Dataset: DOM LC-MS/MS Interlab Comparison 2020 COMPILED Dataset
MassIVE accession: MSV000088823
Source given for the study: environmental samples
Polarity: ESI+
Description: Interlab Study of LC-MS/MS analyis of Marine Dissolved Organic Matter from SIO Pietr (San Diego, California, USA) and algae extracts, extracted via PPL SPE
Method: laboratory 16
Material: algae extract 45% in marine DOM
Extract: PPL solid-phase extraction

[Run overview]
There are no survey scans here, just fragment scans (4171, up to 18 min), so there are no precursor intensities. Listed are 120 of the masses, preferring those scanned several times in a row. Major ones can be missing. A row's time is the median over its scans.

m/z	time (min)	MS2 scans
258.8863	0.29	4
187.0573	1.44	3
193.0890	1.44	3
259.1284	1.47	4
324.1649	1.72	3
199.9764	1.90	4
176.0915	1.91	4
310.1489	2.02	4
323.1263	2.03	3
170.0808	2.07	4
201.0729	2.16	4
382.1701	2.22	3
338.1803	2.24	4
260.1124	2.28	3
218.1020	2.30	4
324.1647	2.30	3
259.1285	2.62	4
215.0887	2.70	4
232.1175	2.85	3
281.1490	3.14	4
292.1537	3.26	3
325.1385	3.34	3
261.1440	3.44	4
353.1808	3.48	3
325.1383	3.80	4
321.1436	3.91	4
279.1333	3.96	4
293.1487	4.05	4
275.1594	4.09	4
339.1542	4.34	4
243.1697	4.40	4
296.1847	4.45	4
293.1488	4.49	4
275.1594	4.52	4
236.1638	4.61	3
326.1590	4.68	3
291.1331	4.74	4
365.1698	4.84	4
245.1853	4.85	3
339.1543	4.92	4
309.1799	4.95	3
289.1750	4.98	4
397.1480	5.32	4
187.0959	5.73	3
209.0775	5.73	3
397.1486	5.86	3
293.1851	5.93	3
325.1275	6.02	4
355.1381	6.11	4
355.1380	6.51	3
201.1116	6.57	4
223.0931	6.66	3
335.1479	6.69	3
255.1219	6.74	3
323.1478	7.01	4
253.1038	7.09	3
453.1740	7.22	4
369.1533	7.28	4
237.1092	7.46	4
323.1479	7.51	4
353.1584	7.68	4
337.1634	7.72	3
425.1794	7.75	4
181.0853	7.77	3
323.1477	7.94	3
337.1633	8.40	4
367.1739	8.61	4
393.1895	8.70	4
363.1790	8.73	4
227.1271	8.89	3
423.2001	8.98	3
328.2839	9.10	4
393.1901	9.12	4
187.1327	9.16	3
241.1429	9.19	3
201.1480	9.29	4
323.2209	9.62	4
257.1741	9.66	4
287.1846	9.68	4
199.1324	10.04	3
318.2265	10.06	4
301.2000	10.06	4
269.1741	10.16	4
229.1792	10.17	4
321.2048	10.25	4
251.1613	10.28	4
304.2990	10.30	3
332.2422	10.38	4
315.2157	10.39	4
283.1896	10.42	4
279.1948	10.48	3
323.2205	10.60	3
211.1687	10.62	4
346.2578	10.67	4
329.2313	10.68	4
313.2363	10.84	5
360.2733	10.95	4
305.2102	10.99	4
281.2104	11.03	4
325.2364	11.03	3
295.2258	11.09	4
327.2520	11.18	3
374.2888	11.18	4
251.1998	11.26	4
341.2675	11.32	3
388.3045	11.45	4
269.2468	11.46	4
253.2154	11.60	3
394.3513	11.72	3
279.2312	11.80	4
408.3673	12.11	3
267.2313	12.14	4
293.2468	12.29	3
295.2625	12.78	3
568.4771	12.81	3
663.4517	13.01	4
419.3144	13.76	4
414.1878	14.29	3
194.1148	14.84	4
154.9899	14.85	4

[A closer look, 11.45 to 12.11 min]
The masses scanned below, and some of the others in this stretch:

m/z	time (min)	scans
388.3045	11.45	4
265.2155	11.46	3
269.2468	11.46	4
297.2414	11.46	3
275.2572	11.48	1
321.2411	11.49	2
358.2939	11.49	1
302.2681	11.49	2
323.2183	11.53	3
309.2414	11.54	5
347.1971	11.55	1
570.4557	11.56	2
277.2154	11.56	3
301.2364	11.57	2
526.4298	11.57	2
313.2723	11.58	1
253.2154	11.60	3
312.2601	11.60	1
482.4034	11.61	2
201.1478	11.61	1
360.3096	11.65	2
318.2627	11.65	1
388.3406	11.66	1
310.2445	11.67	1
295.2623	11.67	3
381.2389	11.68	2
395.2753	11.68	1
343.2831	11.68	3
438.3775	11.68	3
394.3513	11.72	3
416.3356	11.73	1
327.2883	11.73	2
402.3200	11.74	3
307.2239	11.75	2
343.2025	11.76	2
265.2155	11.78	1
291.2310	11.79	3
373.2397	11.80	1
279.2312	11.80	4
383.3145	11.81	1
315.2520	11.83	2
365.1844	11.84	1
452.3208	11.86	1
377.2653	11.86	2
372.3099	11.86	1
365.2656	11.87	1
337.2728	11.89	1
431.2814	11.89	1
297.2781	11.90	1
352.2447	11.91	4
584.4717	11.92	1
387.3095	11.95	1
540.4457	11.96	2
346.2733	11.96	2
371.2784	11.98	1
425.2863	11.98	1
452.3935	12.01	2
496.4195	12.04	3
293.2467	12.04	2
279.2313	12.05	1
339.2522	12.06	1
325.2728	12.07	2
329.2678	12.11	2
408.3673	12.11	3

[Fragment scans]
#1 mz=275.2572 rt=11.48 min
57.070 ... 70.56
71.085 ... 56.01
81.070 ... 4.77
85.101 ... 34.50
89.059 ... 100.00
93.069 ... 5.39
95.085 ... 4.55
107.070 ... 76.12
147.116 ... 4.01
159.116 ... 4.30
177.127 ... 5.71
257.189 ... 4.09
Likely 2-(2-dodecoxyethoxy)ethanol, CCCCCCCCCCCCOCCOCCO or a close isomer (C16H34O3, [M+H]+). (p = 0.75). Likely class: Organooxygen compounds.
Peak formulas, by exact mass: 57.070 = C4H9+; 71.085 = C5H11+; 81.070 = C6H9+; 85.101 = C6H13+; 93.069 = C7H9+; 95.085 = C7H11+; 107.070 = C4H11O3+

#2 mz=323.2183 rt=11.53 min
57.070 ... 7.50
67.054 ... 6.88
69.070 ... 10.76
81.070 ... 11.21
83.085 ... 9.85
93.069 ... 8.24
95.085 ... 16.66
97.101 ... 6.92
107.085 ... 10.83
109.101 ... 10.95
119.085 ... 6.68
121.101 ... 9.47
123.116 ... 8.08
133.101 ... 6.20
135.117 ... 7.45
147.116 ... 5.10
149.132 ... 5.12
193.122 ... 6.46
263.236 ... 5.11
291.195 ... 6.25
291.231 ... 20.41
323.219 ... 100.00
C17H32NaO4+; most likely C17H32O4 as [M+Na]+. No structure assigned. Another ion of the same compound would help confirm this. (p = 0.87).
Peak formulas, by exact mass: 57.070 = C4H9+; 67.054 = C5H7+; 69.070 = C5H9+; 81.070 = C6H9+; 83.085 = C6H11+; 93.069 = C7H9+; 95.085 = C7H11+; 97.101 = C7H13+; 107.085 = C8H11+; 109.101 = C8H13+; 119.085 = C9H11+; 121.101 = C9H13+; 123.116 = C9H15+; 133.101 = C10H13+; 135.117 = C10H15+; 147.116 = C11H15+; 149.132 = C11H17+; 323.219 = precursor

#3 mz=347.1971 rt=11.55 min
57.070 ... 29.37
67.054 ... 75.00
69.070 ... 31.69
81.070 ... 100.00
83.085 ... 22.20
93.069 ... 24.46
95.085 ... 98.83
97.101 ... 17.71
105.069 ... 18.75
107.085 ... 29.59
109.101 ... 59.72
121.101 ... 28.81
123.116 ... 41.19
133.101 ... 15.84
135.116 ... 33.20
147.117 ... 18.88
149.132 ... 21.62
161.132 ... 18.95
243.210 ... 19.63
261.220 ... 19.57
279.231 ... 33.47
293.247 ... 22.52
Ion formula probably C19H32KO3+. Another ion of the same compound would help confirm this. (p = 0.77).
Peak formulas, by exact mass: 57.070 = C4H9+; 67.054 = C5H7+; 69.070 = C5H9+; 81.070 = C6H9+; 83.085 = C6H11+; 93.069 = C7H9+; 95.085 = C7H11+; 97.101 = C7H13+; 105.069 = C8H9+; 107.085 = C8H11+; 109.101 = C8H13+; 121.101 = C9H13+; 123.116 = C9H15+; 133.101 = C10H13+; 135.116 = C10H15+; 147.117 = C11H15+; 149.132 = C11H17+; 161.132 = C12H17+; 243.210 = C18H27+; 261.220 = C18H29O+; 279.231 = C18H31O2+

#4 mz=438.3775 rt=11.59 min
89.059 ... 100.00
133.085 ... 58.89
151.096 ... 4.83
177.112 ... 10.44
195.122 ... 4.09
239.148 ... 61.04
C23H52NO6+; most likely C23H48O6 as [M+NH4]+. No structure assigned. (p = 0.90). Likely class: Organooxygen compounds.
Ranked candidates for C23H48O6 [M+NH4]+: 2-[2-[2-[2-(2-tridecoxyethoxy)ethoxy]ethoxy]ethoxy]ethanol, CCCCCCCCCCCCCOCCOCCOCCOCCOCCO, p=0.20; CCCCCCCCCCCC(C)OCCOCCOCCOCCOCCO (in silico), p=0.11; not listed, p=0.69
Peak formulas, by exact mass: 151.096 = C6H15O4+; 195.122 = C8H19O5+; 239.148 = C10H23O6+

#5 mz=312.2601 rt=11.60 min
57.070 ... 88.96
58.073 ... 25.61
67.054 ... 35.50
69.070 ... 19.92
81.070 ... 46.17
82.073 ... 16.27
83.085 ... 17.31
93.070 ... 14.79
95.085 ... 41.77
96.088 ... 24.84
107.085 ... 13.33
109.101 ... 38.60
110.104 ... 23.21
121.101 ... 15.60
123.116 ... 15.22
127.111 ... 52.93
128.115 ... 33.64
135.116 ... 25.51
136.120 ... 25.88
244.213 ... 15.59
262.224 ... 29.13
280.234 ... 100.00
The ion is C19H35O3+. The selected precursor is its M+1 isotope peak. (p = 0.92)

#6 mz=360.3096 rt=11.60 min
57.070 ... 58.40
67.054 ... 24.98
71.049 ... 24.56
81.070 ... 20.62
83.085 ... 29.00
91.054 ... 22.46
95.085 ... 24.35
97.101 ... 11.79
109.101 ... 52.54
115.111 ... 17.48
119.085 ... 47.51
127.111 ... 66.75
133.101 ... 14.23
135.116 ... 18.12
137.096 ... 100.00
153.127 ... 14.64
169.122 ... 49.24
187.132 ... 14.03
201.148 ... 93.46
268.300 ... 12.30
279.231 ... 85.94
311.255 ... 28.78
C20H42NO4+; most likely C20H38O4 as [M+NH4]+. No structure assigned. (p = 0.87).
Peak formulas, by exact mass: 57.070 = C4H9+; 67.054 = C5H7+; 71.049 = C4H7O+; 81.070 = C6H9+; 83.085 = C6H11+; 91.054 = C7H7+; 95.085 = C7H11+; 97.101 = C7H13+; 109.101 = C8H13+; 115.111 = C7H15O+; 119.085 = C9H11+; 127.111 = C8H15O+; 133.101 = C10H13+; 135.116 = C10H15+; 137.096 = C9H13O+; 153.127 = C10H17O+; 169.122 = C10H17O2+; 187.132 = C10H19O3+; 201.148 = C11H21O3+; 268.300 = C18H38N+; 279.231 = C18H31O2+

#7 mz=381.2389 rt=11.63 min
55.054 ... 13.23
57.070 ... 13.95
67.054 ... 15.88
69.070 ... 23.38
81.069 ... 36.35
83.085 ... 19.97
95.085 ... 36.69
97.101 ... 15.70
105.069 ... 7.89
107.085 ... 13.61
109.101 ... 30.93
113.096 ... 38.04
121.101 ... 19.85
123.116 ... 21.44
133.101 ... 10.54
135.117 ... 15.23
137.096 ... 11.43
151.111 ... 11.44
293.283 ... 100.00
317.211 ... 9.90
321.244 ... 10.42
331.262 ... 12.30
Appears at about the same time as scan 6, and together they fit one molecule, C20H38O4, as [M+NH4]+ there and [M+K]+ here. The ion is then C20H38KO4+.
Peak formulas, by exact mass: 55.054 = C4H7+; 57.070 = C4H9+; 67.054 = C5H7+; 69.070 = C5H9+; 81.069 = C6H9+; 83.085 = C6H11+; 95.085 = C7H11+; 97.101 = C7H13+; 105.069 = C8H9+; 107.085 = C8H11+; 109.101 = C8H13+; 113.096 = C7H13O+; 121.101 = C9H13+; 123.116 = C9H15+; 133.101 = C10H13+; 135.117 = C10H15+; 137.096 = C9H13O+; 151.111 = C10H15O+

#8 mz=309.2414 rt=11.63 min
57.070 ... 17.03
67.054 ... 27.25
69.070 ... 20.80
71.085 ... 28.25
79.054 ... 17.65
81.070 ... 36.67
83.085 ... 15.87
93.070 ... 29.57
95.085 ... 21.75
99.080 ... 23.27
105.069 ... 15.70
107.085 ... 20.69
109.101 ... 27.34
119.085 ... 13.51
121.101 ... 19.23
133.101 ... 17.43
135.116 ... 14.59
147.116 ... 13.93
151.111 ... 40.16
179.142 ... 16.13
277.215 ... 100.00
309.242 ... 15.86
Likely the lipid FA 18:3;O methyl ester (C19H32O3, [M+H]+). (p = 0.74).
Peak formulas, by exact mass: 57.070 = C4H9+; 67.054 = C5H7+; 69.070 = C5H9+; 71.085 = C5H11+; 79.054 = C6H7+; 81.070 = C6H9+; 83.085 = C6H11+; 93.070 = C7H9+; 95.085 = C7H11+; 99.080 = C6H11O+; 105.069 = C8H9+; 107.085 = C8H11+; 109.101 = C8H13+; 119.085 = C9H11+; 121.101 = C9H13+; 133.101 = C10H13+; 135.116 = C10H15+; 147.116 = C11H15+; 151.111 = C10H15O+; 179.142 = C12H19O+; 277.215 = C18H29O2+; 309.242 = precursor

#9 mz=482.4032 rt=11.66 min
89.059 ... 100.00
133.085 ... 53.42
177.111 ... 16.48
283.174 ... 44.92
C25H56NO7+; most likely C25H52O7 as [M+NH4]+. No structure assigned. (p = 0.89). Likely class: Organooxygen compounds.
Ranked candidates for C25H52O7 [M+NH4]+: CCCCCCCCCCCCCOCCOCCOCCOCCOCCOCCO, p=0.27; CCCCCCCCCCCC(C)OCCOCCOCCOCCOCCOCCO (in silico), p=0.08; not listed, p=0.65
Peak formulas, by exact mass: 283.174 = C12H27O7+

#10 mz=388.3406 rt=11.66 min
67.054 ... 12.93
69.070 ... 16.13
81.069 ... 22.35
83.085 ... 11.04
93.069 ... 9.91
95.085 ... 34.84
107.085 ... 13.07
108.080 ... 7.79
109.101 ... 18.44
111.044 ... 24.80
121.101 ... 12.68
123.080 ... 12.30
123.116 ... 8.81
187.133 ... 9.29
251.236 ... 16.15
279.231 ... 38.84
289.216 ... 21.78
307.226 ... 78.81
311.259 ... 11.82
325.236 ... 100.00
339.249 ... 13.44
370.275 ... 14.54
Ion formula probably C22H46NO4+. Another ion of the same compound would help confirm this. Some main peaks are unassigned, so the spectrum may be mixed.

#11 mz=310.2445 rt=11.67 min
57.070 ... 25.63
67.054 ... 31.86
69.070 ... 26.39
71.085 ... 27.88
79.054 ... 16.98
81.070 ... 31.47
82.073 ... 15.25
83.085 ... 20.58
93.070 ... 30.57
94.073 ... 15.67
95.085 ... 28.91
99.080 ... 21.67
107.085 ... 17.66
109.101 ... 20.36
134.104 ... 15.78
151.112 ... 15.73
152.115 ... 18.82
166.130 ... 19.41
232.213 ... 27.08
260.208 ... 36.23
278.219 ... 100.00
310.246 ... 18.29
The ion is C19H33O3+. The selected precursor is its M+1 isotope peak. (p = 0.96)

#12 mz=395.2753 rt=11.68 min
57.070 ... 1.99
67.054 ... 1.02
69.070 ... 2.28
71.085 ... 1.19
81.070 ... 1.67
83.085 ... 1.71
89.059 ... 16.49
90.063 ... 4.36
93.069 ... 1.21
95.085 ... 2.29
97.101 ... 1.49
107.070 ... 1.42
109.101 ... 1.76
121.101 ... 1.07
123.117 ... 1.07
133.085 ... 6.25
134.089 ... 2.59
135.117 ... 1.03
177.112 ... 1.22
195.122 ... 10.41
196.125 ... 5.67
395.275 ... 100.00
Tentatively the lipid MG 18:1;O (C21H40O5, [M+Na]+). (p = 0.54).
Peak formulas, by exact mass: 57.070 = C4H9+; 67.054 = C5H7+; 69.070 = C5H9+; 71.085 = C5H11+; 81.070 = C6H9+; 83.085 = C6H11+; 93.069 = C7H9+; 95.085 = C7H11+; 97.101 = C7H13+; 107.070 = C4H11O3+; 109.101 = C8H13+; 121.101 = C9H13+; 123.117 = C9H15+; 135.117 = C10H15+; 195.122 = C8H19O5+; 395.275 = precursor

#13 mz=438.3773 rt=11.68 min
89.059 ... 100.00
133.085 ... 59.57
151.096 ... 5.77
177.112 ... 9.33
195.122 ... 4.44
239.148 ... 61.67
C23H52NO6+; most likely C23H48O6 as [M+NH4]+. No structure assigned. (p = 0.89).
Ranked candidates for C23H48O6 [M+NH4]+: 2-[2-[2-[2-(2-tridecoxyethoxy)ethoxy]ethoxy]ethoxy]ethanol, CCCCCCCCCCCCCOCCOCCOCCOCCOCCO, p=0.20; CCCCCCCCCCCC(C)OCCOCCOCCOCCOCCO (in silico), p=0.11; not listed, p=0.69
Peak formulas, by exact mass: 151.096 = C6H15O4+; 195.122 = C8H19O5+; 239.148 = C10H23O6+

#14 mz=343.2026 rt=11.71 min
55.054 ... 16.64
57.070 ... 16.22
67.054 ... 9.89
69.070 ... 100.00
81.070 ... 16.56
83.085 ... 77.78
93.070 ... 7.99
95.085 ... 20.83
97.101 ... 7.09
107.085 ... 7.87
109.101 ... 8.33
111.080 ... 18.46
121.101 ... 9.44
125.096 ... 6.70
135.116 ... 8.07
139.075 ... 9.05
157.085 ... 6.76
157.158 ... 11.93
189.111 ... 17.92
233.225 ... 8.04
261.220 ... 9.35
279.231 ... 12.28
Fragments with one fitting formula: 157.158 C10H21O+, 157.085 C8H13O3+, 139.075 C8H11O2+, 135.116 C10H15+, 125.096 C8H13O+, 121.101 C9H13+, 111.080 C7H11O+, 109.101 C8H13+, 107.085 C8H11+, 97.101 C7H13+, 95.085 C7H11+, 93.070 C7H9+, 83.085 C6H11+, 81.070 C6H9+, 69.070 C5H9+, 67.054 C5H7+, 57.070 C4H9+, 55.054 C4H7+. Ranked ion formulas (unconfirmed): C18H32O4P+ 0.12.

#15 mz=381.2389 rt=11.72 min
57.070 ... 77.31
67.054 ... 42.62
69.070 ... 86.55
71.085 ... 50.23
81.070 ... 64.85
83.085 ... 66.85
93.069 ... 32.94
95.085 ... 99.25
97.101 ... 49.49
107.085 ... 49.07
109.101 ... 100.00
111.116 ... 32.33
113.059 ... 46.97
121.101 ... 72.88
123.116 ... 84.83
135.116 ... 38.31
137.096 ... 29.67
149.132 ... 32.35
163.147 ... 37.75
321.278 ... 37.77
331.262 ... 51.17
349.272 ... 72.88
Comes out with scan 6, and the two masses fit one molecule, C20H38O4, as [M+NH4]+ there and [M+K]+ here. That would make the ion C20H38KO4+.
Peak formulas, by exact mass: 57.070 = C4H9+; 67.054 = C5H7+; 69.070 = C5H9+; 71.085 = C5H11+; 81.070 = C6H9+; 83.085 = C6H11+; 93.069 = C7H9+; 95.085 = C7H11+; 97.101 = C7H13+; 107.085 = C8H11+; 109.101 = C8H13+; 111.116 = C8H15+; 113.059 = C6H9O2+; 121.101 = C9H13+; 123.116 = C9H15+; 135.116 = C10H15+; 137.096 = C9H13O+; 149.132 = C11H17+; 163.147 = C12H19+

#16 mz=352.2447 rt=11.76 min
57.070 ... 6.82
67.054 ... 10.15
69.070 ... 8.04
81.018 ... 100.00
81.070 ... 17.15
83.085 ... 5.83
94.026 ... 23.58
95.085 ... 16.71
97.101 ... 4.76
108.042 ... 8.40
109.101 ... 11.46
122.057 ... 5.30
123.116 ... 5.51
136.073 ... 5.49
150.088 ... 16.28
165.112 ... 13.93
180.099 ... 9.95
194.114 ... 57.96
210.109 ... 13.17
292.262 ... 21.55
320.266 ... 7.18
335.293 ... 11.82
C18H35NNaO4+; most likely C18H35NO4 as [M+Na]+. No structure assigned. (p = 0.73).
Ranked candidates for C18H35NO4 [M+Na]+: CCCCCCCCC1OOC(CCCCCCCC(N)=O)O1 (in silico), p=0.19; not listed, p=0.81
Peak formulas, by exact mass: 57.070 = C4H9+; 67.054 = C5H7+; 69.070 = C5H9+; 81.070 = C6H9+; 83.085 = C6H11+; 94.026 = C3H5NNaO+; 95.085 = C7H11+; 97.101 = C7H13+; 108.042 = C4H7NNaO+; 109.101 = C8H13+; 122.057 = C5H9NNaO+; 123.116 = C9H15+; 136.073 = C6H11NNaO+; 150.088 = C7H13NNaO+; 165.112 = C7H17O4+; 180.099 = C8H15NNaO2+; 194.114 = C9H17NNaO2+; 210.109 = C9H17NNaO3+

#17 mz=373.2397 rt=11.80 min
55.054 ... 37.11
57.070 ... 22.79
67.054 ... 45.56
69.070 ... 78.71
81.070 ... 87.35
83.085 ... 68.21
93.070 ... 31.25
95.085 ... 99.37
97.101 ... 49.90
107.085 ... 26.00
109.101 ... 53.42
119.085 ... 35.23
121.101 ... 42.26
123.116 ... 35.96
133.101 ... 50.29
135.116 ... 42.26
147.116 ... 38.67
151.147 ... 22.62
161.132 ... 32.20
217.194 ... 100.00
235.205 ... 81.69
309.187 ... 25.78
Ranked ion formulas (unconfirmed): C20H37O4S+ 0.62. If right, neutral C20H36O4S, [M+H]+. Under C20H37O4S+: peaks explained: 309.187 C18H29O2S+, 235.205 C16H27O+, 217.194 C16H25+, 161.132 C12H17+, 151.147 C11H19+, 147.116 C11H15+, 135.116 C10H15+, 133.101 C10H13+, 123.116 C9H15+, 121.101 C9H13+, 119.085 C9H11+, 109.101 C8H13+, 107.085 C8H11+, 97.101 C7H13+, 95.085 C7H11+, 93.070 C7H9+, 83.085 C6H11+, 81.070 C6H9+, 69.070 C5H9+, 67.054 C5H7+, 57.070 C4H9+, 55.054 C4H7+.

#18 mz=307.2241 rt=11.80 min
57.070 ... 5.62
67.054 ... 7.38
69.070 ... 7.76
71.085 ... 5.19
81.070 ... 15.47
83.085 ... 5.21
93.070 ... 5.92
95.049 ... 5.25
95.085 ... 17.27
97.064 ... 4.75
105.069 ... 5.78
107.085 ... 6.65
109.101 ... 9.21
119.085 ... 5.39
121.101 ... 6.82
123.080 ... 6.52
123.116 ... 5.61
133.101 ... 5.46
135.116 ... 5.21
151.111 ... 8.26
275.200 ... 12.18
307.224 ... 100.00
Fragments with one fitting formula: 123.116 C9H15+, 109.101 C8H13+, 107.085 C8H11+, 105.069 C8H9+, 97.064 C6H9O+, 95.085 C7H11+, 95.049 C6H7O+, 93.070 C7H9+, 83.085 C6H11+, 81.070 C6H9+, 71.085 C5H11+, 69.070 C5H9+, 67.054 C5H7+, 57.070 C4H9+.

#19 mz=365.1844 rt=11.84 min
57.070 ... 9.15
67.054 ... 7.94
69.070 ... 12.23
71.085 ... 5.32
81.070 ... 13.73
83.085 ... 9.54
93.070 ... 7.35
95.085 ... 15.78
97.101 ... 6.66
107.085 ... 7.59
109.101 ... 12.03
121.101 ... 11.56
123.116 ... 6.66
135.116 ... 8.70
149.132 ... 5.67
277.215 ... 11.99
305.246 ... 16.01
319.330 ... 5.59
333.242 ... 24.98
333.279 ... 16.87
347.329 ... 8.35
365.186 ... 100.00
Fragments with one fitting formula: 149.132 C11H17+, 135.116 C10H15+, 123.116 C9H15+, 121.101 C9H13+, 109.101 C8H13+, 107.085 C8H11+, 97.101 C7H13+, 95.085 C7H11+, 93.070 C7H9+, 83.085 C6H11+, 81.070 C6H9+, 71.085 C5H11+, 69.070 C5H9+, 67.054 C5H7+, 57.070 C4H9+.

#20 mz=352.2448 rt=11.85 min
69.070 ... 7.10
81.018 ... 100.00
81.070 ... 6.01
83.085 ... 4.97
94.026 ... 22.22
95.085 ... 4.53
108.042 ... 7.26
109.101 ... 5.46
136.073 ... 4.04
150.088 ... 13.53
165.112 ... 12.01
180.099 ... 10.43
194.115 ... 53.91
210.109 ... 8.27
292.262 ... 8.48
C18H35NNaO4+; most likely C18H35NO4 as [M+Na]+. No structure assigned. (p = 0.75).
Ranked candidates for C18H35NO4 [M+Na]+: CCCCCCCCC1OOC(CCCCCCCC(N)=O)O1 (in silico), p=0.19; not listed, p=0.81
Peak formulas, by exact mass: 69.070 = C5H9+; 81.070 = C6H9+; 83.085 = C6H11+; 94.026 = C3H5NNaO+; 95.085 = C7H11+; 108.042 = C4H7NNaO+; 109.101 = C8H13+; 136.073 = C6H11NNaO+; 150.088 = C7H13NNaO+; 165.112 = C7H17O4+; 180.099 = C8H15NNaO2+; 194.115 = C9H17NNaO2+; 210.109 = C9H17NNaO3+

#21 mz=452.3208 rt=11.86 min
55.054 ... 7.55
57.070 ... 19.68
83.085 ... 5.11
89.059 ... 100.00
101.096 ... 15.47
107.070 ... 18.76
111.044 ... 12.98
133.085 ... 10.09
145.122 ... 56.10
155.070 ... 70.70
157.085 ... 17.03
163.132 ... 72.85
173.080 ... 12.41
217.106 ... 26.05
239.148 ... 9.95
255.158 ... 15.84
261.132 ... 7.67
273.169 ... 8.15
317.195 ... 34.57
[M+NH4]+ of C22H42O8, probably Bis[2-(2-butoxyethoxy)ethyl] hexandioate, CCCCOCCOCCOC(=O)CCCCC(=O)OCCOCCOCCCC. (p = 0.71).
Ranked candidates for C22H42O8 [M+NH4]+: Bis[2-(2-butoxyethoxy)ethyl] hexandioate, CCCCOCCOCCOC(=O)CCCCC(=O)OCCOCCOCCCC, p=0.71; not listed, p=0.29
Peak formulas, by exact mass: 55.054 = C4H7+; 57.070 = C4H9+ (piece *CCCC); 83.085 = C6H11+; 89.059 = C4H9O2+; 101.096 = C6H13O+ (piece *CCOCCCC); 107.070 = C4H11O3+; 111.044 = C6H7O2+; 133.085 = C6H13O3+; 145.122 = C8H17O2+ (piece *CCOCCOCCCC); 155.070 = C8H11O3+; 157.085 = C8H13O3+; 163.132 = C8H19O3+ (piece *OCCOCCOCCCC); 173.080 = C8H13O4+; 217.106 = C10H17O5+; 239.148 = C10H23O6+

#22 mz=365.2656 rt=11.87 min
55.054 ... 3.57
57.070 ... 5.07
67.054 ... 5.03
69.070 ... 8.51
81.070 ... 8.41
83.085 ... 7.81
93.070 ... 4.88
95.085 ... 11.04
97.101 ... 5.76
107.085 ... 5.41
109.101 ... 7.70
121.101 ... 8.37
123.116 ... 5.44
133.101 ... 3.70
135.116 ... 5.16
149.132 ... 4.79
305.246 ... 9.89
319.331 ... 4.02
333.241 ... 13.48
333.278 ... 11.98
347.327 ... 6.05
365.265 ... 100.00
Ion formula probably C20H38NaO4+. (p = 0.59).
Peak formulas, by exact mass: 55.054 = C4H7+; 57.070 = C4H9+; 67.054 = C5H7+; 69.070 = C5H9+; 81.070 = C6H9+; 83.085 = C6H11+; 93.070 = C7H9+; 95.085 = C7H11+; 97.101 = C7H13+; 107.085 = C8H11+; 109.101 = C8H13+; 121.101 = C9H13+; 123.116 = C9H15+; 133.101 = C10H13+; 135.116 = C10H15+; 149.132 = C11H17+; 305.246 = C20H33O2+; 365.265 = precursor

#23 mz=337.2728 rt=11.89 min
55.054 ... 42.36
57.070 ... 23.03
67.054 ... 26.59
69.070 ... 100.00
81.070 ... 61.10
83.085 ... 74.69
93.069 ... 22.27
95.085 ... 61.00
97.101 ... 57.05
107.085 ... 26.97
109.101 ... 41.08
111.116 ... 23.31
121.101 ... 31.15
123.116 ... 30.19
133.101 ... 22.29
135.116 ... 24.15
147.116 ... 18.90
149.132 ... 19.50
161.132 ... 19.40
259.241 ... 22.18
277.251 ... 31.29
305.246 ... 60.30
Likely the lipid MG 18:2 (C21H38O4, [M+H-H2O]+). (p = 0.87).
Peak formulas, by exact mass: 55.054 = C4H7+; 57.070 = C4H9+; 67.054 = C5H7+; 69.070 = C5H9+; 81.070 = C6H9+; 83.085 = C6H11+; 93.069 = C7H9+; 95.085 = C7H11+; 97.101 = C7H13+; 107.085 = C8H11+; 109.101 = C8H13+; 111.116 = C8H15+; 121.101 = C9H13+; 123.116 = C9H15+; 133.101 = C10H13+; 135.116 = C10H15+; 147.116 = C11H15+; 149.132 = C11H17+; 161.132 = C12H17+; 259.241 = C19H31+; 277.251 = C19H33O+; 305.246 = C20H33O2+

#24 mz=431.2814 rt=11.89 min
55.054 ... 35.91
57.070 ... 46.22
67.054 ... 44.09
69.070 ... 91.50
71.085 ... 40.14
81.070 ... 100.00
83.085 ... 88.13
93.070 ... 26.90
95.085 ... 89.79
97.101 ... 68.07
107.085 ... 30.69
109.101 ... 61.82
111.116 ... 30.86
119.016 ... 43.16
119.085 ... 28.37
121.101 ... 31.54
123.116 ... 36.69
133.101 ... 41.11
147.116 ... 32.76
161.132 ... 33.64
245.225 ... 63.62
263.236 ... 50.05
Ranked ion formulas (unconfirmed): C23H43O5S+ 0.50. If right, neutral C23H42O5S, [M+H]+. Under C23H43O5S+: fragments: 263.236 C18H31O+, 245.225 C18H29+, 161.132 C12H17+, 147.116 C11H15+, 133.101 C10H13+, 123.116 C9H15+, 121.101 C9H13+, 119.085 C9H11+, 119.016 C4H7O2S+, 111.116 C8H15+, 109.101 C8H13+, 107.085 C8H11+, 97.101 C7H13+, 95.085 C7H11+, 93.070 C7H9+, 83.085 C6H11+, 81.070 C6H9+, 71.085 C5H11+, 69.070 C5H9+, 67.054 C5H7+, 57.070 C4H9+, 55.054 C4H7+.

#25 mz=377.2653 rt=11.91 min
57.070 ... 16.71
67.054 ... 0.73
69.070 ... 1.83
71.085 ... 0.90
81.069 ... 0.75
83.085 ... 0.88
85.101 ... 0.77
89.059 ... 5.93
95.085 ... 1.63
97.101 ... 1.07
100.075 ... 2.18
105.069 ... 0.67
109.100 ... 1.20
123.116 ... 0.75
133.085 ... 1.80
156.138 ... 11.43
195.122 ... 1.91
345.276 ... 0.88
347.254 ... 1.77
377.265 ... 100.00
C21H38NaO4+; most likely C21H38O4 as [M+Na]+. No structure assigned. A better scan would help confirm this. (p = 0.83).
Ranked candidates for C21H38O4 [M+Na]+: CCCCCC(C)(O)CCC1CCC(=O)C1CCCCCCC(=O)O, p=0.07; not listed, p=0.93
Peak formulas, by exact mass: 57.070 = C4H9+; 67.054 = C5H7+; 69.070 = C5H9+; 71.085 = C5H11+; 81.069 = C6H9+; 83.085 = C6H11+; 85.101 = C6H13+; 95.085 = C7H11+; 97.101 = C7H13+; 105.069 = C8H9+; 109.100 = C8H13+; 123.116 = C9H15+; 347.254 = C20H36NaO3+; 377.265 = precursor

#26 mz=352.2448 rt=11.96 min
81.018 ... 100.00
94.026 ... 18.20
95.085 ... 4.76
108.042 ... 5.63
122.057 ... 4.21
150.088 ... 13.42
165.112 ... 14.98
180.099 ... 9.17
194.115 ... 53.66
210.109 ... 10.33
C18H35NNaO4+; most likely C18H35NO4 as [M+Na]+. No structure assigned. (p = 0.77).
Ranked candidates for C18H35NO4 [M+Na]+: CCCCCCCCC1OOC(CCCCCCCC(N)=O)O1 (in silico), p=0.19; not listed, p=0.81
Peak formulas, by exact mass: 94.026 = C3H5NNaO+; 95.085 = C7H11+; 108.042 = C4H7NNaO+; 122.057 = C5H9NNaO+; 150.088 = C7H13NNaO+; 165.112 = C7H17O4+; 180.099 = C8H15NNaO2+; 194.115 = C9H17NNaO2+; 210.109 = C9H17NNaO3+

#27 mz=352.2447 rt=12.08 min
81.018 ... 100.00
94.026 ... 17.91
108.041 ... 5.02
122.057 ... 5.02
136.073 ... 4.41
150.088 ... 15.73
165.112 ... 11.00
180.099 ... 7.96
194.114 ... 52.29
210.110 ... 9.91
C18H35NNaO4+; most likely C18H35NO4 as [M+Na]+. No structure assigned. (p = 0.77).
Ranked candidates for C18H35NO4 [M+Na]+: CCCCCCCCC1OOC(CCCCCCCC(N)=O)O1 (in silico), p=0.19; not listed, p=0.81
Peak formulas, by exact mass: 94.026 = C3H5NNaO+; 108.041 = C4H7NNaO+; 122.057 = C5H9NNaO+; 136.073 = C6H11NNaO+; 150.088 = C7H13NNaO+; 165.112 = C7H17O4+; 180.099 = C8H15NNaO2+; 194.114 = C9H17NNaO2+; 210.110 = C9H17NNaO3+

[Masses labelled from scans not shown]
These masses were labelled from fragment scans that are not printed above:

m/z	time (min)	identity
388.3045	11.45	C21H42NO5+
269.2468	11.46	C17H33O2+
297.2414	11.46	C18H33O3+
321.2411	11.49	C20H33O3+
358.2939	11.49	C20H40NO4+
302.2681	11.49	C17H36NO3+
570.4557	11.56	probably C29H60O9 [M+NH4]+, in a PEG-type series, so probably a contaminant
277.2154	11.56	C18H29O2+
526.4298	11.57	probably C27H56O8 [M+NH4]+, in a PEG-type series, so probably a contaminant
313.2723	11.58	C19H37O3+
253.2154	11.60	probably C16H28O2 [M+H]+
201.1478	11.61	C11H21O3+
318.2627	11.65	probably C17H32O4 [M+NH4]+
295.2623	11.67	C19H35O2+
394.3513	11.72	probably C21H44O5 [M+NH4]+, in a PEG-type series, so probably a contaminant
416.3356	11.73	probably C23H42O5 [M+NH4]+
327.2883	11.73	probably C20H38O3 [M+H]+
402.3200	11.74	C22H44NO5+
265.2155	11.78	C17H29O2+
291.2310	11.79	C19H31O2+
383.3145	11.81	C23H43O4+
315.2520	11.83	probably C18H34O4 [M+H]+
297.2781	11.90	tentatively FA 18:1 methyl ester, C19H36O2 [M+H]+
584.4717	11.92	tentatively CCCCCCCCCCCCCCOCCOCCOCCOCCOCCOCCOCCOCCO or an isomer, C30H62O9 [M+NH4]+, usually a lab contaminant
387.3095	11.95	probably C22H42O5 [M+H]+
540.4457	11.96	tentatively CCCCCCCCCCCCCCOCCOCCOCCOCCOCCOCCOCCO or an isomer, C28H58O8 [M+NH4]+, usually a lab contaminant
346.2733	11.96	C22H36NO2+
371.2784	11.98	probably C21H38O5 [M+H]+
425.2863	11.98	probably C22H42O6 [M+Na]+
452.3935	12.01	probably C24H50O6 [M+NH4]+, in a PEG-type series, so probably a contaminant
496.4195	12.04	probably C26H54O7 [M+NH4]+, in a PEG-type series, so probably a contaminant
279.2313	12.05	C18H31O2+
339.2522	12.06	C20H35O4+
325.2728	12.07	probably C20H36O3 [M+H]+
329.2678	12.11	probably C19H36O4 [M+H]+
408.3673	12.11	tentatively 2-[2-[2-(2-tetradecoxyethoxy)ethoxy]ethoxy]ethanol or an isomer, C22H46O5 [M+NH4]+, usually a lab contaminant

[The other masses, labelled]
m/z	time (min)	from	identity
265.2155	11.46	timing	probably [M+H-2H2O]+ of the molecule that gives 323.2183 (C17H32O4)
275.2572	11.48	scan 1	likely 2-(2-dodecoxyethoxy)ethanol or an isomer, C16H34O3 [M+H]+, usually a lab contaminant
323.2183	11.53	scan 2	probably C17H32O4 [M+Na]+
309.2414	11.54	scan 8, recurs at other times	likely FA 18:3;O methyl ester, C19H32O3 [M+H]+ (perhaps background, or a peak's tail)
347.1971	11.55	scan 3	tentatively C19H32KO3+
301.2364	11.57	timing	probably [M+H]+ of the molecule that gives 323.2183 (C17H32O4)
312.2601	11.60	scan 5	perhaps an isotope peak of C19H35O3+
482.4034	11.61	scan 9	probably C25H52O7 [M+NH4]+, in a PEG-type series, so probably a contaminant
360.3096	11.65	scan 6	probably C20H38O4 [M+NH4]+
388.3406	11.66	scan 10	tentatively C22H46NO4+ (the spectrum may be mixed)
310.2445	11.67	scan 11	perhaps an isotope peak of C19H33O3+
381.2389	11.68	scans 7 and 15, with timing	probably [M+K]+ of the molecule that gives 360.3096 (C20H38O4)
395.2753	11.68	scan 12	tentatively MG 18:1;O, C21H40O5 [M+Na]+
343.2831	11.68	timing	probably [M+H]+ of the molecule that gives 360.3096 (C20H38O4)
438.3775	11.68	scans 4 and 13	probably C23H48O6 [M+NH4]+, in a PEG-type series, so probably a contaminant
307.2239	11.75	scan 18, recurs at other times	no label (perhaps background, or a peak's tail)
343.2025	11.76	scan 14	no label
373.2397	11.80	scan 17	no label
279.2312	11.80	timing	probably [M+H-2H2O]+ of the molecule that gives 315.2520 (C18H34O4)
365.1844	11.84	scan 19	no label
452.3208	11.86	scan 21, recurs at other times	likely Bis[2-(2-butoxyethoxy)ethyl] hexandioate, C22H42O8 [M+NH4]+, usually a lab contaminant (perhaps background, or a peak's tail)
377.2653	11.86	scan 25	probably C21H38O4 [M+Na]+
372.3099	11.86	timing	probably [M+NH4]+ of the molecule that gives 337.2728 (likely MG 18:2)
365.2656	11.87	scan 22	tentatively C20H38NaO4+
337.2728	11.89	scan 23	likely MG 18:2, C21H38O4 [M+H-H2O]+
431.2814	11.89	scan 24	no label
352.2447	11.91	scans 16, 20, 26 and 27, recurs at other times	probably C18H35NO4 [M+Na]+ (perhaps background, or a peak's tail)
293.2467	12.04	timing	probably [M+H-2H2O]+ of the molecule that gives 329.2678 (C19H36O4)

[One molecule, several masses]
- At 11.53 min, 3 masses probably come from one molecule, C17H32O4: 323.2183 [M+Na]+, 301.2364 [M+H]+ and 265.2155 [M+H-2H2O]+.
- At 11.65 min, 3 masses probably come from one molecule, C20H38O4: 360.3096 [M+NH4]+, 343.2831 [M+H]+ and 381.2389 [M+K]+.
- At 11.83 min, 2 masses probably come from one molecule, C18H34O4: 315.2520 [M+H]+ and 279.2312 [M+H-2H2O]+.
- At 11.89 min, 2 masses probably come from one molecule, likely MG 18:2 (C21H38O4): 337.2728 [M+H-H2O]+ and 372.3099 [M+NH4]+.
- At 12.11 min, 2 masses probably come from one molecule, C19H36O4: 329.2678 [M+H]+ and 293.2467 [M+H-2H2O]+.